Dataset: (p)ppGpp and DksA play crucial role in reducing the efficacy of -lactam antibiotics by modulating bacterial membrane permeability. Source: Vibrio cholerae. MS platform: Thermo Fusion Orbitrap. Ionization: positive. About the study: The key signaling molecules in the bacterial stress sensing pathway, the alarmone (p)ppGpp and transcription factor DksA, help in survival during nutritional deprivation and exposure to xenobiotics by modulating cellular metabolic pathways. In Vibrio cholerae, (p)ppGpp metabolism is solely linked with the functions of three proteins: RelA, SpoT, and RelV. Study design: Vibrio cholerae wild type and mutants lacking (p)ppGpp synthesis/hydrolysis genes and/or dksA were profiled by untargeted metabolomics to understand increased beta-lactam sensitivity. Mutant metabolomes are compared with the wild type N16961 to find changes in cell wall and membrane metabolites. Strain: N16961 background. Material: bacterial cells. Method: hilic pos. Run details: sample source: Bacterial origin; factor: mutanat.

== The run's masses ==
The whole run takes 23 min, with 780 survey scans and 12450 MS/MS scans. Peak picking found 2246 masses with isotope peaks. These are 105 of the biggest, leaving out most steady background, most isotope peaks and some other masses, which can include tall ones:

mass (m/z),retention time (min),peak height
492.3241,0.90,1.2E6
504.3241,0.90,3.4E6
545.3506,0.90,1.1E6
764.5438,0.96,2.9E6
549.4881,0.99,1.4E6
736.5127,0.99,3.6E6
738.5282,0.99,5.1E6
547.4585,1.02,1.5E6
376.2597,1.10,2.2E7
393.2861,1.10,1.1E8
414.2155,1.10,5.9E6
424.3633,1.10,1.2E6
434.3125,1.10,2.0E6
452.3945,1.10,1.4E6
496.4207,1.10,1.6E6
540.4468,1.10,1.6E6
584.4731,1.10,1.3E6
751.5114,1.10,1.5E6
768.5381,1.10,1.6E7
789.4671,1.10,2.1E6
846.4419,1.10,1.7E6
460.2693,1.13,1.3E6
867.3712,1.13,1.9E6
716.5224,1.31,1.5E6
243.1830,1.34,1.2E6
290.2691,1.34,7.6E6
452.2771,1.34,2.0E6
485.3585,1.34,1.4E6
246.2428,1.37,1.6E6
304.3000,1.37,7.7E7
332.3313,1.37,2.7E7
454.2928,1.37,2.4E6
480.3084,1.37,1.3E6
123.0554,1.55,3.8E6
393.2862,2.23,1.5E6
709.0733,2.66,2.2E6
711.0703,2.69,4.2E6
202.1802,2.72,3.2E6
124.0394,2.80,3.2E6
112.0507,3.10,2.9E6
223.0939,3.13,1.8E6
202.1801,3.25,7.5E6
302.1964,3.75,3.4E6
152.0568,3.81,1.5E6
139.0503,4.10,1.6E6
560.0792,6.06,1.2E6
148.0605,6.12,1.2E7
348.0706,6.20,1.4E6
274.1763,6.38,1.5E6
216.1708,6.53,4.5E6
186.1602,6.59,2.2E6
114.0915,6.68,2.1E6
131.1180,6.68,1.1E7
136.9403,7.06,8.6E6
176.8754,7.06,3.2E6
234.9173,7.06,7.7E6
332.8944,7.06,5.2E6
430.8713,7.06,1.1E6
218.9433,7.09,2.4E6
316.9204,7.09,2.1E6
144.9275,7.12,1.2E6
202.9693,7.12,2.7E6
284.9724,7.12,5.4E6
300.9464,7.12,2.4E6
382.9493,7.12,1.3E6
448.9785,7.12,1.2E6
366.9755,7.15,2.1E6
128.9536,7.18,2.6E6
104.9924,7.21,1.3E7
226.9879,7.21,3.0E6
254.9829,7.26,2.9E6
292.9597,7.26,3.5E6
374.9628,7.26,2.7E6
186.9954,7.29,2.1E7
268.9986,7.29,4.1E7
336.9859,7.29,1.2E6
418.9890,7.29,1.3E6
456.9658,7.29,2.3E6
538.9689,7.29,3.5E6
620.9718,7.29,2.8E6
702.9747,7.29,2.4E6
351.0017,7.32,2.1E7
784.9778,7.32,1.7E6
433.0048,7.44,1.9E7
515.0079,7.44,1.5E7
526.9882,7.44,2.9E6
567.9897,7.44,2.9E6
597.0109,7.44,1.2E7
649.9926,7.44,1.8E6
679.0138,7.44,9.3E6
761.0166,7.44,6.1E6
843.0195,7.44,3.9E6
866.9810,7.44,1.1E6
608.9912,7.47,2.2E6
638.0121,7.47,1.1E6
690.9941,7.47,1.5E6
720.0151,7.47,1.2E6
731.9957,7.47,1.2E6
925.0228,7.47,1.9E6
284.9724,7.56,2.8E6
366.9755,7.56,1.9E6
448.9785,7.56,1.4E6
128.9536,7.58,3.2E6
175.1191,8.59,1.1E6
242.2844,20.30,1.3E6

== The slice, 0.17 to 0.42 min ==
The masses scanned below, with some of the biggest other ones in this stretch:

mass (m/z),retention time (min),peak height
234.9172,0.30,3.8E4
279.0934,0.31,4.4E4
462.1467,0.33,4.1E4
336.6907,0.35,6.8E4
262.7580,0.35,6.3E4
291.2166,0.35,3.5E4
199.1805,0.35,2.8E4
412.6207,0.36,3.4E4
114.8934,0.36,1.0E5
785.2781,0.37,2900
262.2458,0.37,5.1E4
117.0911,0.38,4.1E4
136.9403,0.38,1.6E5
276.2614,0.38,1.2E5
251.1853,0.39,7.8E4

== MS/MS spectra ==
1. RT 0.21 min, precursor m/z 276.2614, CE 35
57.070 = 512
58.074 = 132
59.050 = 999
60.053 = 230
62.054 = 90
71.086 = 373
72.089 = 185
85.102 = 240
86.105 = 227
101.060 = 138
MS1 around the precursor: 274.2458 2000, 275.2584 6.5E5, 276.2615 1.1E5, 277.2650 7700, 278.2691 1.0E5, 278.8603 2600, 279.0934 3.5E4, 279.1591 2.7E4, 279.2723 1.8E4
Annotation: C16H35O3+; most likely C16H34O3 as [M+H]+. No structure assigned. The selected precursor is its M+1 isotope peak. Estimated probability 0.92.

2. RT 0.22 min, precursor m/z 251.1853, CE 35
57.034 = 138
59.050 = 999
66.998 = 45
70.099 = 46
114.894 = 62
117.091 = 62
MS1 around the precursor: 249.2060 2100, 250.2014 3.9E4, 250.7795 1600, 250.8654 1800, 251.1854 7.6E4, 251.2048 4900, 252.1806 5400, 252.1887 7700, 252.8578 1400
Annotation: [M+H]+ of C12H26O5; a weak lead is Tetrapropylene glycol, CC(O)COC(C)COC(C)COC(C)CO or something close to it. Estimated probability 0.51. Class: Organooxygen compounds.
Candidates for C12H26O5 [M+H]+, with the chance of each: 32% Tetrapropylene glycol, CC(O)COC(C)COC(C)COC(C)CO | 7% CC(O)COCC(C)OC(C)COCC(C)O | 6% 1-[2-[2-(2-hydroxypropoxy)propoxy]propoxy]propan-2-ol, CC(O)COCC(C)OCC(C)OCC(C)O | 4% 3-[3-[3-(3-hydroxypropoxy)propoxy]propoxy]propan-1-ol, OCCCOCCCOCCCOCCCO | 51% other

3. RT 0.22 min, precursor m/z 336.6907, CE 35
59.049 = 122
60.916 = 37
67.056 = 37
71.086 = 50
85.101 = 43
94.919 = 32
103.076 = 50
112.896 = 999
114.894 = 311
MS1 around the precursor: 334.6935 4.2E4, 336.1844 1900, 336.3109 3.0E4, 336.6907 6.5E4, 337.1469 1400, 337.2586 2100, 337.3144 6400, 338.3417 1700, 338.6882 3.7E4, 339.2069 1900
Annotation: Reads as inorganic or metal-containing ion. Estimated probability 0.80.

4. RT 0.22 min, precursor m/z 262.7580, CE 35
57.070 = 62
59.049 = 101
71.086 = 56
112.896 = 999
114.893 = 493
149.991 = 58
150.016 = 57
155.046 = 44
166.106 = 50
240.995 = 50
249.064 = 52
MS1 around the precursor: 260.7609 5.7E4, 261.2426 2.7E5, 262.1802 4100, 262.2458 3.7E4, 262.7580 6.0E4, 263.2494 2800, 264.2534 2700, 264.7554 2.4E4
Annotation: No confident match or formula.

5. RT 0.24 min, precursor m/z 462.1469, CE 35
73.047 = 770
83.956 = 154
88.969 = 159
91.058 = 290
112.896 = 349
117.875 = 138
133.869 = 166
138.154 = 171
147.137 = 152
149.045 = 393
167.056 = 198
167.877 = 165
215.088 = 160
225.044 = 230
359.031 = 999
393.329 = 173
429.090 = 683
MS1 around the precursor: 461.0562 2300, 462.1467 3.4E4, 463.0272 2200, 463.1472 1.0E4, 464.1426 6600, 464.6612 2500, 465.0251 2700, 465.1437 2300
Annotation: Reads as siloxane background ion. Estimated probability 0.95.

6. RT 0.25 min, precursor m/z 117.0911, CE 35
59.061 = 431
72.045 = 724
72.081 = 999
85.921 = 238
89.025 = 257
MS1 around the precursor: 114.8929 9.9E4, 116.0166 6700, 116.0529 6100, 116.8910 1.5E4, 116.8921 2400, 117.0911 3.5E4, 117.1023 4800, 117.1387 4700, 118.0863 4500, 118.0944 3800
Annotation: Ion formula C6H13O2+; adduct and structure open. May be an in-source fragment. Much of the strong signal is not assigned to this ion.

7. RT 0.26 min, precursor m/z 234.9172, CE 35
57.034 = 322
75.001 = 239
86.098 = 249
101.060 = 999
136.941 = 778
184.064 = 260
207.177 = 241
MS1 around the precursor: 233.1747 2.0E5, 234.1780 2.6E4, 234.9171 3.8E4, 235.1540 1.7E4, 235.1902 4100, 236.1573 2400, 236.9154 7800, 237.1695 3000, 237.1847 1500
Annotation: Mass differences fit H3PO4 to 136.941. The spectrum may be mixed.

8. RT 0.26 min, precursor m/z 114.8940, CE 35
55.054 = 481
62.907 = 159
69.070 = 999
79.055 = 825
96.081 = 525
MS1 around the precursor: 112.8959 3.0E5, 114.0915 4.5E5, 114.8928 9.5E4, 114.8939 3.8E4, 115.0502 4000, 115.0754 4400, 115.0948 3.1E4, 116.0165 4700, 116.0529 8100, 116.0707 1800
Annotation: No confident match or formula.

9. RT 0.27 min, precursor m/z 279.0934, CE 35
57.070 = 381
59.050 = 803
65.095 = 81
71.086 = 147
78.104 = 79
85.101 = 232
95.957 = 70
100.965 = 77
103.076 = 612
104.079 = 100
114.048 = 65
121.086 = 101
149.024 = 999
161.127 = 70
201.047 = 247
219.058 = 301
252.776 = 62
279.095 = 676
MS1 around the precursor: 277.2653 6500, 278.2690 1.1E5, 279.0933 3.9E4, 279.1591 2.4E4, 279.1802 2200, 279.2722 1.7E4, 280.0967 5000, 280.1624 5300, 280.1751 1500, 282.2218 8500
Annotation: Tentative composition C18H16OP+. The spectrum may be mixed.

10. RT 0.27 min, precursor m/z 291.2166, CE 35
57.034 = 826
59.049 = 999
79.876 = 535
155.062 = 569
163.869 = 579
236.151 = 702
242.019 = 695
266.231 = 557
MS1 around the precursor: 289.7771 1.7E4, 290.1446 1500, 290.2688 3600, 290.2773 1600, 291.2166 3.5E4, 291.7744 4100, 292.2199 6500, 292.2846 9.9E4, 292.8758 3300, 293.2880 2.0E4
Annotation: Tentative composition C15H31O5+. Much of the strong signal is not assigned to this ion.

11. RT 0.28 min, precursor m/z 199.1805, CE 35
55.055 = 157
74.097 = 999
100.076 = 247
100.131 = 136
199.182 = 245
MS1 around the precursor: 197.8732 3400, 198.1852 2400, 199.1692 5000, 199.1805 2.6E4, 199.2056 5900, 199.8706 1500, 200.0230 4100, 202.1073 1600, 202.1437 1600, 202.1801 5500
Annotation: Likely 3-cyclohexyl-1,1-diethylurea, CCN(CC)C(=O)NC1CCCCC1 (C11H22N2O, [M+H]+). Estimated probability 0.71. Class: Organic carbonic acids and derivatives.
Candidates for C11H22N2O [M+H]+, with the chance of each: 71% 3-cyclohexyl-1,1-diethylurea, CCN(CC)C(=O)NC1CCCCC1 | 29% other

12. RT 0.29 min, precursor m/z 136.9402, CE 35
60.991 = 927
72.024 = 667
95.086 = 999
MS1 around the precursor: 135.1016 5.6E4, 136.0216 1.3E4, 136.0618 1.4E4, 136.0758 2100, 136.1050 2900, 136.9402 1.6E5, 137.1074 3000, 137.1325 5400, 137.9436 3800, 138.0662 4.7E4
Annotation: Reads as inorganic or metal-containing ion. A better scan would help confirm this. Estimated probability 0.78.

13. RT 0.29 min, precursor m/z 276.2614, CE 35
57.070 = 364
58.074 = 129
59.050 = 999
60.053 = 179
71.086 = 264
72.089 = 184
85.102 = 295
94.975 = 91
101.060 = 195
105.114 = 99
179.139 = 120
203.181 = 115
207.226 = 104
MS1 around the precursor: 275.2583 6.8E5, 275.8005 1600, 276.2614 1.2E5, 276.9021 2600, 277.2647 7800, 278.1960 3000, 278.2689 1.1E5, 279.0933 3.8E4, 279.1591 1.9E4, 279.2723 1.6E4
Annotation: C16H35O3+; most likely C16H34O3 as [M+H]+. No structure assigned. The selected precursor is its M+1 isotope peak. Estimated probability 0.92.

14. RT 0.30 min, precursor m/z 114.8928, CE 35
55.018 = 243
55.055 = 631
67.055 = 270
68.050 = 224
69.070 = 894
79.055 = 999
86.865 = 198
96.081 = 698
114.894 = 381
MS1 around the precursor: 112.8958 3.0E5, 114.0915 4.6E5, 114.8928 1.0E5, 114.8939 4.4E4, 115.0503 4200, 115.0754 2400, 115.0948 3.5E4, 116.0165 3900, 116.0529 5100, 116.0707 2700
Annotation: No annotation.

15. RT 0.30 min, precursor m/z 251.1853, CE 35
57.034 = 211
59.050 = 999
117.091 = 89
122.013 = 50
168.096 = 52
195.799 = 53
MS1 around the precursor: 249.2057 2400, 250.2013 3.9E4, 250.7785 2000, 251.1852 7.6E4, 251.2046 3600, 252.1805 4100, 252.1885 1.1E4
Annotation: [M+H]+ of C12H26O5; a weak lead is Tetrapropylene glycol, CC(O)COC(C)COC(C)COC(C)CO or something close to it. Estimated probability 0.51.
Candidates for C12H26O5 [M+H]+, with the chance of each: 32% Tetrapropylene glycol, CC(O)COC(C)COC(C)COC(C)CO | 7% CC(O)COCC(C)OC(C)COCC(C)O | 6% 1-[2-[2-(2-hydroxypropoxy)propoxy]propoxy]propan-2-ol, CC(O)COCC(C)OCC(C)OCC(C)O | 4% 3-[3-[3-(3-hydroxypropoxy)propoxy]propoxy]propan-1-ol, OCCCOCCCOCCCOCCCO | 51% other

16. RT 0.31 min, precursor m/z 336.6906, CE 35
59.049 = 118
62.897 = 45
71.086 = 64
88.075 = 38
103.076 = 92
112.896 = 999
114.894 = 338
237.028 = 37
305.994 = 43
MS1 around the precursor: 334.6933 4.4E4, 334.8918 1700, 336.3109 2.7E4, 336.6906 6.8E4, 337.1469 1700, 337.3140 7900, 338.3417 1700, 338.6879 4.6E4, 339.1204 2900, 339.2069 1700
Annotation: Reads as inorganic or metal-containing ion. Estimated probability 0.80.

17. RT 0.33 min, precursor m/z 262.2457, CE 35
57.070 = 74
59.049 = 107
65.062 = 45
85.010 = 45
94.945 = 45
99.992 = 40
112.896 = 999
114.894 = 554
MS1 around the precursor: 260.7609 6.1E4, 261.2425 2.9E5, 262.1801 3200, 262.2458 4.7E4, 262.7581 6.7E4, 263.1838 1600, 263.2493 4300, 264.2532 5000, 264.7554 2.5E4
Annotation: Ion formula C15H33O3+; adduct and structure open. The selected precursor is its M+1 isotope peak. The spectrum may be mixed.

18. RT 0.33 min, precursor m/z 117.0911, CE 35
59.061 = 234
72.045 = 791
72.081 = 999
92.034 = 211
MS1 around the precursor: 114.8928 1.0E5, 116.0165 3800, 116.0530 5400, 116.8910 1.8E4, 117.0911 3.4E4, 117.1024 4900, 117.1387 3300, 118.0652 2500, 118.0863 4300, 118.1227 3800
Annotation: Tentative composition C6H13O2+. May be an in-source fragment. Much of the strong signal is not assigned to this ion.

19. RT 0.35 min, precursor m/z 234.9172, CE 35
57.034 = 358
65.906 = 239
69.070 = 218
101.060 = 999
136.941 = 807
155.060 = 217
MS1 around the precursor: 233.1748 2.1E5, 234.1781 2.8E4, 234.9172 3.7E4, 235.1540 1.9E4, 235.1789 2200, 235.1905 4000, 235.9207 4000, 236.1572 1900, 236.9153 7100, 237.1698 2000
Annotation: Mass differences fit H3PO4 to 136.941. The spectrum may be mixed.

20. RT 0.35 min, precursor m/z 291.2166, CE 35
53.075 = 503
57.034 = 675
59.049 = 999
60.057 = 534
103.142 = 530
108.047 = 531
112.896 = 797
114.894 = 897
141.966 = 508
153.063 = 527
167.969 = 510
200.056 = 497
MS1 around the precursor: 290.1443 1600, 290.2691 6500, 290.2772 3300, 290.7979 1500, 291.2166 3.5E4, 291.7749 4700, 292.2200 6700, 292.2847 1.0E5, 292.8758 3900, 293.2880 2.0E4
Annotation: Ion formula C15H31O5+; adduct and structure open. A better scan would help confirm this. Much of the strong signal is not assigned to this ion.

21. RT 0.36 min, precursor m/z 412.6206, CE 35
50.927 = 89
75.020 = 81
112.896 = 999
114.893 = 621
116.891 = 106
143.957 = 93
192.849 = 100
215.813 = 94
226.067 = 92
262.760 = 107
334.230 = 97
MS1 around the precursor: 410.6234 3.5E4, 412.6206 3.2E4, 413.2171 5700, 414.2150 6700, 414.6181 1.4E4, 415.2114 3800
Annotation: Reads as inorganic or metal-containing ion. A better scan would help confirm this. Estimated probability 0.78.

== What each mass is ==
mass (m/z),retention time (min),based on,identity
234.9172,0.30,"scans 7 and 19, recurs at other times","unknown (perhaps background, or a peak's tail)"
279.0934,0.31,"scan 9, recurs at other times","tentatively C18H16OP+ (the spectrum may be mixed) (perhaps background, or a peak's tail)"
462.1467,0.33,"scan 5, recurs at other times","probably a siloxane background ion (perhaps background, or a peak's tail)"
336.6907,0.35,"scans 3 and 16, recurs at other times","probably an inorganic or metal-containing ion (perhaps background, or a peak's tail)"
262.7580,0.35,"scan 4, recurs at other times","unknown (perhaps background, or a peak's tail)"
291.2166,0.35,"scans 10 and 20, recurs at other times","tentatively C15H31O5+ (the spectrum may be mixed) (perhaps background, or a peak's tail)"
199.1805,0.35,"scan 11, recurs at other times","likely 3-cyclohexyl-1,1-diethylurea, C11H22N2O [M+H]+ (perhaps background, or a peak's tail)"
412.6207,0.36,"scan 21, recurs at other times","probably an inorganic or metal-containing ion (perhaps background, or a peak's tail)"
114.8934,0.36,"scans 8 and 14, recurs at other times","unknown (perhaps background, or a peak's tail)"
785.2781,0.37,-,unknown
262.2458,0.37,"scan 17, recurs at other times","perhaps an isotope peak of C15H33O3+ (perhaps background, or a peak's tail)"
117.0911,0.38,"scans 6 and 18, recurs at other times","probably C6H13O2+ (the spectrum may be mixed) (perhaps background, or a peak's tail)"
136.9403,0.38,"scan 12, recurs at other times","probably an inorganic or metal-containing ion (perhaps background, or a peak's tail)"
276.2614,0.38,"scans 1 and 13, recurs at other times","perhaps an isotope peak of C16H35O3+ (perhaps background, or a peak's tail)"
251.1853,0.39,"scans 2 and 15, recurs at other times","tentatively Tetrapropylene glycol or an isomer, C12H26O5 [M+H]+, usually a lab contaminant (perhaps background, or a peak's tail)"